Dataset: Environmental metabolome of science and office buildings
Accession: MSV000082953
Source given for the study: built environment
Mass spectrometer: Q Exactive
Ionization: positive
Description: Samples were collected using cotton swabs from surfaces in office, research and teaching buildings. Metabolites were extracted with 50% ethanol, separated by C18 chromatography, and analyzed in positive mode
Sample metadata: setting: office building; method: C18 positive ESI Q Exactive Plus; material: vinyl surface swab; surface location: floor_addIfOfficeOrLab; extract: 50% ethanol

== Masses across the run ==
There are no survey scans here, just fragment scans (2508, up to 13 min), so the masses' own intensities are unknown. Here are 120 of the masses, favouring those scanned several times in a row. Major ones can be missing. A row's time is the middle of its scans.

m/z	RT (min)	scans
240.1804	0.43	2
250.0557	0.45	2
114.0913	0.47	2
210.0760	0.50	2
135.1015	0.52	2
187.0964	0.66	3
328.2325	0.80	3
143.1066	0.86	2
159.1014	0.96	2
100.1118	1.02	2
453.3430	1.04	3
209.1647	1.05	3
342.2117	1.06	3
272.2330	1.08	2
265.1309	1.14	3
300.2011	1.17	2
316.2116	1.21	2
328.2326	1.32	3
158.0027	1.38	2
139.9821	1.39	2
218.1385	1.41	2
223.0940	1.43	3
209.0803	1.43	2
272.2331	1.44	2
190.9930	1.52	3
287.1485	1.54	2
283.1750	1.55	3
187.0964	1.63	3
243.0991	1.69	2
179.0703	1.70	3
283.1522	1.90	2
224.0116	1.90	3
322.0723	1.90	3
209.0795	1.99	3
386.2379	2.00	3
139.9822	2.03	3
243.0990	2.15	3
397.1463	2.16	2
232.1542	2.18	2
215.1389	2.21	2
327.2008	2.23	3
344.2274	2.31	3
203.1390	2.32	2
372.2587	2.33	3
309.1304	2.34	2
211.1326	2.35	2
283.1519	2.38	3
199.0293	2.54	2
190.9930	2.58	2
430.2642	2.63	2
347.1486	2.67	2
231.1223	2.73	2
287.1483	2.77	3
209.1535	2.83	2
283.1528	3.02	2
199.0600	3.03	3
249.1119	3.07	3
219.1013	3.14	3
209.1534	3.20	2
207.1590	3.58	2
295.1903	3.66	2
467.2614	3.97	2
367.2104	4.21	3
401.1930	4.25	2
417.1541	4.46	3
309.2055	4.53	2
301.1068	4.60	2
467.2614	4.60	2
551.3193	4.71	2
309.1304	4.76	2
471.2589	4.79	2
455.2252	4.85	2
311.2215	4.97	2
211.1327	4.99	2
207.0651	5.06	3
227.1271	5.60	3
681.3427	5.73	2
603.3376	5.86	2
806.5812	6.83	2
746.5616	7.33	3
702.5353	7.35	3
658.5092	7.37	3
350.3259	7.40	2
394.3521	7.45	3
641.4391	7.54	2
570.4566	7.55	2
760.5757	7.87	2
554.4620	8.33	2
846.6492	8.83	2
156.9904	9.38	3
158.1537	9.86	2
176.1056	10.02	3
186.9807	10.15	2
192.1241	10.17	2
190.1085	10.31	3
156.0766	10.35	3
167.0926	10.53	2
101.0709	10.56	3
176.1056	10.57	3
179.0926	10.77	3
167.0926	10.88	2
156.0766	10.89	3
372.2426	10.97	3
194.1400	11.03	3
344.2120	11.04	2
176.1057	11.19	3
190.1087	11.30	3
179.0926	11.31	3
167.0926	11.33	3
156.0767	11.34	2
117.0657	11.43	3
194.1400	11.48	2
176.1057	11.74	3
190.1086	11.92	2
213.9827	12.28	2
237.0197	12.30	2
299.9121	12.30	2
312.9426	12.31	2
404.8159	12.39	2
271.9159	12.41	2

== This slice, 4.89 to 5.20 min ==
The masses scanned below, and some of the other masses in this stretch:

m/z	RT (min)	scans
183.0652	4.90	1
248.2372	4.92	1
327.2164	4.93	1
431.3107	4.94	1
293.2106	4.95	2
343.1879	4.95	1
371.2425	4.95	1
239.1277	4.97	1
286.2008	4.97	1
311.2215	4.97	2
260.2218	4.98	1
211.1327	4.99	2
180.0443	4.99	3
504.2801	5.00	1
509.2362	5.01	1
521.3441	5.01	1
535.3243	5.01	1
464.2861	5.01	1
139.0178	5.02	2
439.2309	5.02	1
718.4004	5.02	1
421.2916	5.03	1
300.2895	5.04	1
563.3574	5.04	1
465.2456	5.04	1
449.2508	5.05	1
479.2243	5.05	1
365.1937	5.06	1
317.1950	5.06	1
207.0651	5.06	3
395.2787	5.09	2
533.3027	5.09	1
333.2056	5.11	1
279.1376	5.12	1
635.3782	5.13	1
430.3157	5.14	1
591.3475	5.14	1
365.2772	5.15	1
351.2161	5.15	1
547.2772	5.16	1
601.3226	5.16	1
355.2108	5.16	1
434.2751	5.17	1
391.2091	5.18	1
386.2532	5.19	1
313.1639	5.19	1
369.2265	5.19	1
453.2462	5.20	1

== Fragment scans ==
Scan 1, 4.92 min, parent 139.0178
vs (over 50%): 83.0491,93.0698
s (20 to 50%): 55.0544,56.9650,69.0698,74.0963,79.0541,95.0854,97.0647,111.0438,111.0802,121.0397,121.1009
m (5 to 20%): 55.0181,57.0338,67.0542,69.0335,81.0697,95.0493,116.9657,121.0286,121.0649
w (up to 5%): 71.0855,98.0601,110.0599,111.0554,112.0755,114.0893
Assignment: Small ions: 57.0338 C3H5O+, 55.0544 C4H7+.

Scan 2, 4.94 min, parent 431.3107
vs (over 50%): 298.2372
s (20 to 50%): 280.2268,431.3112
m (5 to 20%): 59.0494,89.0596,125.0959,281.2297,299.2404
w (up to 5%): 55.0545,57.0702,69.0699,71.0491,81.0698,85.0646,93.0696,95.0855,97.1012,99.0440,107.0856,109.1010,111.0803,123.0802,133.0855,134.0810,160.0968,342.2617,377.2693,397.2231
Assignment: C22H43N2O6+; most likely C22H42N2O6 as [M+H]+. No structure assigned.
Annotated peaks:
  59.0494 = C3H7O+
  95.0855 = C7H11+
  99.0440 = C5H7O2+
  123.0802 = C8H11O+
  125.0959 = C8H13O+
  134.0810 = C5H12NO3+
  280.2268 = C17H30NO2+
  298.2372 = C17H32NO3+
  431.3112 = C22H43N2O6+ (precursor)
Possible structures for C22H42N2O6 [M+H]+ (probability):
  O=C(O)CCCCCCCCCCCCCC(=O)NCCN(CCO)CCC(=O)O (in silico), p=0.09
  CCCCCCCCCCC(CCC(=O)O)C(=O)NCCN(CCO)CCC(=O)O, p=0.07
  other, p=0.84

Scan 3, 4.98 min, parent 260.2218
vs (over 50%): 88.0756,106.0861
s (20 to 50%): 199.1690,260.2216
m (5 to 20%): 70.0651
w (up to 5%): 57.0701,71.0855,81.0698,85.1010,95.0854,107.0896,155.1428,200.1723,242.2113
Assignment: Likely N,N-bis(2-hydroxyethyl)decanamide, CCCCCCCCCC(=O)N(CCO)CCO (C14H29NO3, [M+H]+). Class: Fatty Acyls.
Annotated peaks:
  70.0651 = C4H8N+
  88.0756 = C4H10NO+
  106.0861 = C4H12NO2+ (piece *N(CCO)CCO)
  199.1690 = C12H23O2+ loss of C2H7NO
  260.2216 = C14H30NO3+ (precursor)
Possible structures for C14H29NO3 [M+H]+ (probability):
  N,N-bis(2-hydroxyethyl)decanamide, CCCCCCCCCC(=O)N(CCO)CCO, p=0.77
  other, p=0.23

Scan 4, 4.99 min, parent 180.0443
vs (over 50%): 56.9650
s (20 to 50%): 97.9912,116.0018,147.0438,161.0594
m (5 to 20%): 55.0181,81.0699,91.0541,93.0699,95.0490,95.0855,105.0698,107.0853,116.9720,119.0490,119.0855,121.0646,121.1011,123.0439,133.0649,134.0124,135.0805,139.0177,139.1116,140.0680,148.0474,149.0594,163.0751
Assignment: Small ions: 105.0698 C8H9+, 55.0181 C3H3O+.

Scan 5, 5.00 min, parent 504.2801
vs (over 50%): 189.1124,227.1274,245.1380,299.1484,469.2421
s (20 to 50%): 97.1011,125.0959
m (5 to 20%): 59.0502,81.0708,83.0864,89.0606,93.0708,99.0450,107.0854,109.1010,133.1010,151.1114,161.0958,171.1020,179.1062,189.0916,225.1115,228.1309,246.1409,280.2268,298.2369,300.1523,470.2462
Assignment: Best ion formula, uncertain: C24H42NO10+.
Annotated peaks:
  83.0864 = C6H11+
  89.0606 = C4H9O2+
  93.0708 = C7H9+
  97.1011 = C7H13+
  107.0854 = C8H11+
  109.1010 = C8H13+
  125.0959 = C8H13O+
  133.1010 = C10H13+
  151.1114 = C10H15O+
  161.0958 = C11H13O+
  171.1020 = C9H15O3+
  179.1062 = C11H15O2+
  189.0916 = C12H13O2+
  189.1124 = C9H17O4+
  225.1115 = C12H17O4+
  227.1274 = C12H19O4+
  245.1380 = C12H21O5+
  280.2268 = C17H30NO2+
  298.2369 = C17H32NO3+
  299.1484 = C15H23O6+
  469.2421 = C24H37O9+ loss of H2O + NH3

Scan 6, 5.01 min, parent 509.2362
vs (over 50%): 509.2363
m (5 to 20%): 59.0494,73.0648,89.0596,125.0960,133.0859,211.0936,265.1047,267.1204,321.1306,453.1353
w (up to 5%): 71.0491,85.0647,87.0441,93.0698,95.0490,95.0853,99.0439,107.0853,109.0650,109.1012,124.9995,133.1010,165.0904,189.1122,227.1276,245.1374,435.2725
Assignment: Candidate ion formulas, none certain: C24H38NaO10+, score 0.09. Small ions: 133.1010 C10H13+, 133.0859 C6H13O3+, 125.0960 C8H13O+, 109.1012 C8H13+, 109.0650 C7H9O+, 107.0853 C8H11+, 99.0439 C5H7O2+, 95.0853 C7H11+, 95.0490 C6H7O+, 93.0698 C7H9+, 89.0596 C4H9O2+, 87.0441 C4H7O2+, 85.0647 C5H9O+, 73.0648 C4H9O+, 71.0491 C4H7O+, 59.0494 C3H7O+.

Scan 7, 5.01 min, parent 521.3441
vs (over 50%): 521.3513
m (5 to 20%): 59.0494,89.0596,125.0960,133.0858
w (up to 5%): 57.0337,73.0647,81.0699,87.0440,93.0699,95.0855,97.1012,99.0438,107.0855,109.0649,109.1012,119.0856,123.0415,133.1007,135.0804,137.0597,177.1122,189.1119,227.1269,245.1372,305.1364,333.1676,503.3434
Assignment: Candidate ion formulas, none certain: C28H50NaO7+, score 0.11. Small ions: 137.0597 C8H9O2+, 135.0804 C9H11O+, 133.1007 C10H13+, 133.0858 C6H13O3+, 125.0960 C8H13O+, 119.0856 C9H11+, 109.1012 C8H13+, 109.0649 C7H9O+, 107.0855 C8H11+, 99.0438 C5H7O2+, 97.1012 C7H13+, 95.0855 C7H11+, 93.0699 C7H9+, 89.0596 C4H9O2+, 87.0440 C4H7O2+, 81.0699 C6H9+, 73.0647 C4H9O+, 59.0494 C3H7O+, 57.0337 C3H5O+.

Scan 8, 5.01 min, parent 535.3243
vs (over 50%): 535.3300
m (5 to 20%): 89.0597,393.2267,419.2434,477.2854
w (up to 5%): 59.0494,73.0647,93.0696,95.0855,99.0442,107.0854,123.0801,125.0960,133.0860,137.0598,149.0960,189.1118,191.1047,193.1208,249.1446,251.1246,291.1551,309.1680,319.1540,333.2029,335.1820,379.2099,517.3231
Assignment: Small ions: 149.0960 C10H13O+, 137.0598 C8H9O2+, 133.0860 C6H13O3+, 125.0960 C8H13O+, 123.0801 C8H11O+, 107.0854 C8H11+, 99.0442 C5H7O2+, 95.0855 C7H11+, 93.0696 C7H9+, 89.0597 C4H9O2+, 73.0647 C4H9O+, 59.0494 C3H7O+.

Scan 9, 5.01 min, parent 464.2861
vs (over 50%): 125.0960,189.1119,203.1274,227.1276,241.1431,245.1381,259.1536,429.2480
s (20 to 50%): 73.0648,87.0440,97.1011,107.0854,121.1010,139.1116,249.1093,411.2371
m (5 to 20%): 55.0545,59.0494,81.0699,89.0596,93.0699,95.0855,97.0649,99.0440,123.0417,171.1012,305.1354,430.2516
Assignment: Best ion formula, uncertain: C22H42NO9+.
Annotated peaks:
  55.0545 = C4H7+
  59.0494 = C3H7O+
  73.0648 = C4H9O+
  81.0699 = C6H9+
  87.0440 = C4H7O2+
  89.0596 = C4H9O2+
  93.0699 = C7H9+
  95.0855 = C7H11+
  97.0649 = C6H9O+
  97.1011 = C7H13+
  99.0440 = C5H7O2+
  107.0854 = C8H11+
  121.1010 = C9H13+
  125.0960 = C8H13O+
  139.1116 = C9H15O+
  171.1012 = C9H15O3+
  189.1119 = C9H17O4+
  203.1274 = C10H19O4+
  227.1276 = C12H19O4+
  241.1431 = C13H21O4+
  245.1381 = C12H21O5+
  259.1536 = C13H23O5+
  411.2371 = C22H35O7+ loss of 2 H2O + NH3
  429.2480 = C22H37O8+ loss of H2O + NH3

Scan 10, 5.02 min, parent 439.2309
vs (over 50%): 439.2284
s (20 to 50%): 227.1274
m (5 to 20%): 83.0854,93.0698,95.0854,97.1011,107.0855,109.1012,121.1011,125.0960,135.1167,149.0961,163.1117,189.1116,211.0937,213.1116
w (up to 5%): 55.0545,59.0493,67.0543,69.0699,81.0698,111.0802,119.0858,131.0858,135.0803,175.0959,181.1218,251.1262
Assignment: C21H36NaO8+; most likely C21H36O8 as [M+Na]+. No structure assigned. A better scan would help confirm this.
Annotated peaks:
  55.0545 = C4H7+
  59.0493 = C3H7O+
  67.0543 = C5H7+
  69.0699 = C5H9+
  81.0698 = C6H9+
  83.0854 = C6H11+
  93.0698 = C7H9+
  95.0854 = C7H11+
  97.1011 = C7H13+
  107.0855 = C8H11+
  109.1012 = C8H13+
  111.0802 = C7H11O+
  119.0858 = C9H11+
  121.1011 = C9H13+
  125.0960 = C8H13O+
  131.0858 = C10H11+
  135.0803 = C9H11O+
  135.1167 = C10H15+
  149.0961 = C10H13O+
  163.1117 = C11H15O+
  175.0959 = C8H15O4+
  181.1218 = C11H17O2+
  189.1116 = C9H17O4+
  211.0937 = C9H16NaO4+
  213.1116 = C11H17O4+
  227.1274 = C12H19O4+
  439.2284 = C21H36NaO8+ (precursor)

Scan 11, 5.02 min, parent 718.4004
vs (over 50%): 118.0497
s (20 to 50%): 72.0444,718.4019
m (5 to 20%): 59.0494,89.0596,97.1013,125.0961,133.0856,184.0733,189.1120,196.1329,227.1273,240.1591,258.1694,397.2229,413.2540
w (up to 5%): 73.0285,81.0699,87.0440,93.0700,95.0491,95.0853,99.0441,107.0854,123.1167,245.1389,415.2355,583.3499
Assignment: Candidate ion formulas, none certain: C35H60NO14+, score 0.85. If C35H60NO14+: peaks explained: 413.2540 C22H37O7+, 397.2229 C21H33O7+, 258.1694 C13H24NO4+, 240.1591 C13H22NO3+, 227.1273 C12H19O4+, 196.1329 C11H18NO2+, 189.1120 C9H17O4+, 133.0856 C6H13O3+, 125.0961 C8H13O+, 123.1167 C9H15+, 107.0854 C8H11+, 99.0441 C5H7O2+, 97.1013 C7H13+, 95.0491 C6H7O+, 89.0596 C4H9O2+, 87.0440 C4H7O2+, 59.0494 C3H7O+.

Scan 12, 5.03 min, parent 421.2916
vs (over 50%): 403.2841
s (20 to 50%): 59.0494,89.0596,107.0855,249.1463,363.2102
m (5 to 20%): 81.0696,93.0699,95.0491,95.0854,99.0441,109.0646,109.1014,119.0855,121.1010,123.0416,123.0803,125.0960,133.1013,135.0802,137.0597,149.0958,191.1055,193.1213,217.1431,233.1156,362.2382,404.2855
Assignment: Small ions: 149.0958 C10H13O+, 137.0597 C8H9O2+, 135.0802 C9H11O+, 133.1013 C10H13+, 125.0960 C8H13O+, 123.0803 C8H11O+, 121.1010 C9H13+, 119.0855 C9H11+, 109.1014 C8H13+, 109.0646 C7H9O+, 107.0855 C8H11+, 99.0441 C5H7O2+, 95.0854 C7H11+, 95.0491 C6H7O+, 93.0699 C7H9+, 89.0596 C4H9O2+, 81.0696 C6H9+, 59.0494 C3H7O+.

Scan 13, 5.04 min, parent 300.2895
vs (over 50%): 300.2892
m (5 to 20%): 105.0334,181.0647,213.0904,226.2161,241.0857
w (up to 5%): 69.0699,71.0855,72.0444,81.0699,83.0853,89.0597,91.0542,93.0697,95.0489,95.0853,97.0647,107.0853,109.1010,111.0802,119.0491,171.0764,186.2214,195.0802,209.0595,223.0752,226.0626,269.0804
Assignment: Best ion formula, uncertain: C18H38NO2+.

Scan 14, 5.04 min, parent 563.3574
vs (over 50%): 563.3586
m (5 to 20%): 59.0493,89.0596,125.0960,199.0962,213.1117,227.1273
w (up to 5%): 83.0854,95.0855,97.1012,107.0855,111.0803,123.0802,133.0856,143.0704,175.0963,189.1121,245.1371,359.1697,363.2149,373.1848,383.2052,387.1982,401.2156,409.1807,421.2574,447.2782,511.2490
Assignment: Level 4: C32H51O8+.
Annotated peaks:
  59.0493 = C3H7O+
  83.0854 = C6H11+
  95.0855 = C7H11+
  97.1012 = C7H13+
  107.0855 = C8H11+
  111.0803 = C7H11O+
  123.0802 = C8H11O+
  125.0960 = C8H13O+
  143.0704 = C7H11O3+
  175.0963 = C8H15O4+
  189.1121 = C9H17O4+
  199.0962 = C10H15O4+
  213.1117 = C11H17O4+
  227.1273 = C12H19O4+
  359.1697 = C17H27O8+
  373.1848 = C18H29O8+
  383.2052 = C20H31O7+
  401.2156 = C20H33O8+
  421.2574 = C24H37O6+
  563.3586 = C32H51O8+ (precursor)

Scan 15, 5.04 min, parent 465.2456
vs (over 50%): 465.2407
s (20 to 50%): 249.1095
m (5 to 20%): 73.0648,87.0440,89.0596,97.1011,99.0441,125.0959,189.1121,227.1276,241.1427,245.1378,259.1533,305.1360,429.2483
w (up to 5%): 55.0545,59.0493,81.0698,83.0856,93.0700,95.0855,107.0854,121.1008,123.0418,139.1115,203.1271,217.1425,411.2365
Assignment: Candidate ion formulas, none certain: C23H38NaO8+, score 0.13. Small ions: 139.1115 C9H15O+, 125.0959 C8H13O+, 121.1008 C9H13+, 107.0854 C8H11+, 99.0441 C5H7O2+, 97.1011 C7H13+, 95.0855 C7H11+, 93.0700 C7H9+, 89.0596 C4H9O2+, 87.0440 C4H7O2+, 83.0856 C6H11+, 81.0698 C6H9+, 73.0648 C4H9O+, 59.0493 C3H7O+, 55.0545 C4H7+.

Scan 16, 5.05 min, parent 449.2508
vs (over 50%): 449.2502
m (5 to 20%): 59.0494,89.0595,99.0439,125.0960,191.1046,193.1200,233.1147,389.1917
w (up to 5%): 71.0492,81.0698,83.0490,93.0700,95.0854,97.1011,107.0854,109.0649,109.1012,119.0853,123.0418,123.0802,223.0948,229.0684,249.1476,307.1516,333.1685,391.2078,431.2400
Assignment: C23H38NaO7+; most likely C23H38O7 as [M+Na]+. No structure assigned. A better scan would help confirm this.
Annotated peaks:
  59.0494 = C3H7O+
  71.0492 = C4H7O+
  81.0698 = C6H9+
  83.0490 = C5H7O+
  89.0595 = C4H9O2+
  93.0700 = C7H9+
  95.0854 = C7H11+
  97.1011 = C7H13+
  99.0439 = C5H7O2+
  107.0854 = C8H11+
  109.0649 = C7H9O+
  109.1012 = C8H13+
  119.0853 = C9H11+
  123.0418 = C5H8NaO2+
  123.0802 = C8H11O+
  125.0960 = C8H13O+
  191.1046 = C10H16NaO2+
  193.1200 = C10H18NaO2+
  223.0948 = C10H16NaO4+
  229.0684 = C8H14NaO6+
  233.1147 = C12H18NaO3+
  249.1476 = C15H21O3+
  307.1516 = C15H24NaO5+
  391.2078 = C20H32NaO6+ loss of C3H6O
  431.2400 = C23H36NaO6+ loss of H2O
  449.2502 = C23H38NaO7+ (precursor)

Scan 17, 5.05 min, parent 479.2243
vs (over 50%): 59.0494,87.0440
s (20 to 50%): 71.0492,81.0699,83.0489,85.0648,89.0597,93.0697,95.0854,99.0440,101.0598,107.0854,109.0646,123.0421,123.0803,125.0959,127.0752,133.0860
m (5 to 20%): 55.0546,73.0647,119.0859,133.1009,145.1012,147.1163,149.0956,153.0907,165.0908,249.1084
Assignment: Candidate ion formulas, none certain: C23H36NaO9+, score 0.11; C18H40O12P+, score 0.10. Small ions: 165.0908 C10H13O2+, 149.0956 C10H13O+, 147.1163 C11H15+, 145.1012 C11H13+, 133.1009 C10H13+, 133.0860 C6H13O3+, 127.0752 C7H11O2+, 125.0959 C8H13O+, 123.0803 C8H11O+, 119.0859 C9H11+, 109.0646 C7H9O+, 107.0854 C8H11+, 101.0598 C5H9O2+, 99.0440 C5H7O2+, 95.0854 C7H11+, 93.0697 C7H9+, 89.0597 C4H9O2+, 87.0440 C4H7O2+, 85.0648 C5H9O+, 83.0489 C5H7O+, 81.0699 C6H9+, 73.0647 C4H9O+, 71.0492 C4H7O+, 59.0494 C3H7O+, 55.0546 C4H7+.

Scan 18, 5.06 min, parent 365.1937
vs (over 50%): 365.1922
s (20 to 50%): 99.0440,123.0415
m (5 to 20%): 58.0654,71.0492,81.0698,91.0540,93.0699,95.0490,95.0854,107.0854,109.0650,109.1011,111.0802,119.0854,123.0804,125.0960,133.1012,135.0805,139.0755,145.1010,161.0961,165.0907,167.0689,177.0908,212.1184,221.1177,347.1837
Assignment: Best ion formula, uncertain: C18H30NaO6+. A better scan would help confirm this.
Annotated peaks:
  71.0492 = C4H7O+
  81.0698 = C6H9+
  91.0540 = C7H7+
  93.0699 = C7H9+
  95.0490 = C6H7O+
  95.0854 = C7H11+
  99.0440 = C5H7O2+
  107.0854 = C8H11+
  109.0650 = C7H9O+
  109.1011 = C8H13+
  111.0802 = C7H11O+
  119.0854 = C9H11+
  123.0415 = C5H8NaO2+
  123.0804 = C8H11O+
  125.0960 = C8H13O+
  133.1012 = C10H13+
  135.0805 = C9H11O+
  139.0755 = C8H11O2+
  145.1010 = C11H13+
  161.0961 = C11H13O+
  165.0907 = C10H13O2+
  177.0908 = C11H13O2+
  212.1184 = C15H16O+•
  221.1177 = C13H17O3+
  365.1922 = C18H30NaO6+ (precursor)

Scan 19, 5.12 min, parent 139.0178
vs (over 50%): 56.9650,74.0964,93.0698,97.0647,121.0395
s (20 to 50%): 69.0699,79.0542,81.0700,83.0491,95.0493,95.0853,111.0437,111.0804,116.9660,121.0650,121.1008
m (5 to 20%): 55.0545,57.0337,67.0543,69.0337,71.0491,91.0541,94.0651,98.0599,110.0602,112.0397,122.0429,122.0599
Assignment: Small ions: 57.0337 C3H5O+, 55.0545 C4H7+.

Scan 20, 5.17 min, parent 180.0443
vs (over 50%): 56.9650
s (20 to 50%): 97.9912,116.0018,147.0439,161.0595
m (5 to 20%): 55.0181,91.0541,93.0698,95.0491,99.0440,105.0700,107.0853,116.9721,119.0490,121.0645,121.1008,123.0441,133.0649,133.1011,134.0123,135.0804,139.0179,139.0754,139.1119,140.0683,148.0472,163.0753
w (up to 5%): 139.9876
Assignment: Small ions: 105.0700 C8H9+, 55.0181 C3H3O+.

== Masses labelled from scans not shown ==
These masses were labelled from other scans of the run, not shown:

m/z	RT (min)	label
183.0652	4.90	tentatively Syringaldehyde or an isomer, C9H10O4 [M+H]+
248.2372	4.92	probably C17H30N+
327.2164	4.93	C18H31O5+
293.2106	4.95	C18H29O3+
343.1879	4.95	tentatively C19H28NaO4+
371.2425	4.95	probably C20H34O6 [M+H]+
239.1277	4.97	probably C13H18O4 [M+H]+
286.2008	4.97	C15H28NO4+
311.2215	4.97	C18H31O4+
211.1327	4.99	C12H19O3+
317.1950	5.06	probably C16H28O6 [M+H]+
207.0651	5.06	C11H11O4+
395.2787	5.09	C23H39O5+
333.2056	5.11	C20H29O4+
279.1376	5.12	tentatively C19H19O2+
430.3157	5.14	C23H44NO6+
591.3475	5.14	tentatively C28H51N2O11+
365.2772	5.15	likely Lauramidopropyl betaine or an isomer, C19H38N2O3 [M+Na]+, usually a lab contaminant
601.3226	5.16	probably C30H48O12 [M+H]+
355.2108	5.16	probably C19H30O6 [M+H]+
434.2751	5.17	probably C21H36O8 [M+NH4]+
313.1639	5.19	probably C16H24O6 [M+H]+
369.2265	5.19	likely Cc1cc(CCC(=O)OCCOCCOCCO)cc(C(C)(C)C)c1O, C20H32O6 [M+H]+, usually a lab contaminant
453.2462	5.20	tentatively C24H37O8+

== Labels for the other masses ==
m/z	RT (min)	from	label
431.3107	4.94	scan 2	probably C22H42N2O6 [M+H]+
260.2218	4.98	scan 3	likely N,N-bis(2-hydroxyethyl)decanamide, C14H29NO3 [M+H]+, usually a lab contaminant
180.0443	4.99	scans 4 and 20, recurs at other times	not assigned (perhaps background, or a peak's tail)
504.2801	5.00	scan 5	tentatively C24H42NO10+
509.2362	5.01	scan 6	not assigned
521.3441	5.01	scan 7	not assigned
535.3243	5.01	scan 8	not assigned
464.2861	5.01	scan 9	tentatively C22H42NO9+
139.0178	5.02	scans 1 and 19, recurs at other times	not assigned (perhaps background, or a peak's tail)
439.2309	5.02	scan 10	probably C21H36O8 [M+Na]+
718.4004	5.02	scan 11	not assigned
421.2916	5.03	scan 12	not assigned
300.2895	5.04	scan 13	tentatively C18H38NO2+
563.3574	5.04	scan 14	C32H51O8+
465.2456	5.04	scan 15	not assigned
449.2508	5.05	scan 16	probably C23H38O7 [M+Na]+
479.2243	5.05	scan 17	not assigned
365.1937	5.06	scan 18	tentatively C18H30NaO6+
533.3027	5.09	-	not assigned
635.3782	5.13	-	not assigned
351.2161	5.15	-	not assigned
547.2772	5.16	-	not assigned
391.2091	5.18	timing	probably [M+Na]+ of the molecule that gives 369.2265 (likely Cc1cc(CCC(=O)OCCOCCOCCO)cc(C(C)(C)C)c1O), usually a lab contaminant
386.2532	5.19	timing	probably [M+NH4]+ of the molecule that gives 369.2265 (likely Cc1cc(CCC(=O)OCCOCCOCCO)cc(C(C)(C)C)c1O), usually a lab contaminant

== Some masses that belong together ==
- At 5.19 min, 3 masses probably come from one molecule, likely Cc1cc(CCC(=O)OCCOCCOCCO)cc(C(C)(C)C)c1O (C20H32O6), usually a lab contaminant: 369.2265 [M+H]+, 391.2091 [M+Na]+ and 386.2532 [M+NH4]+.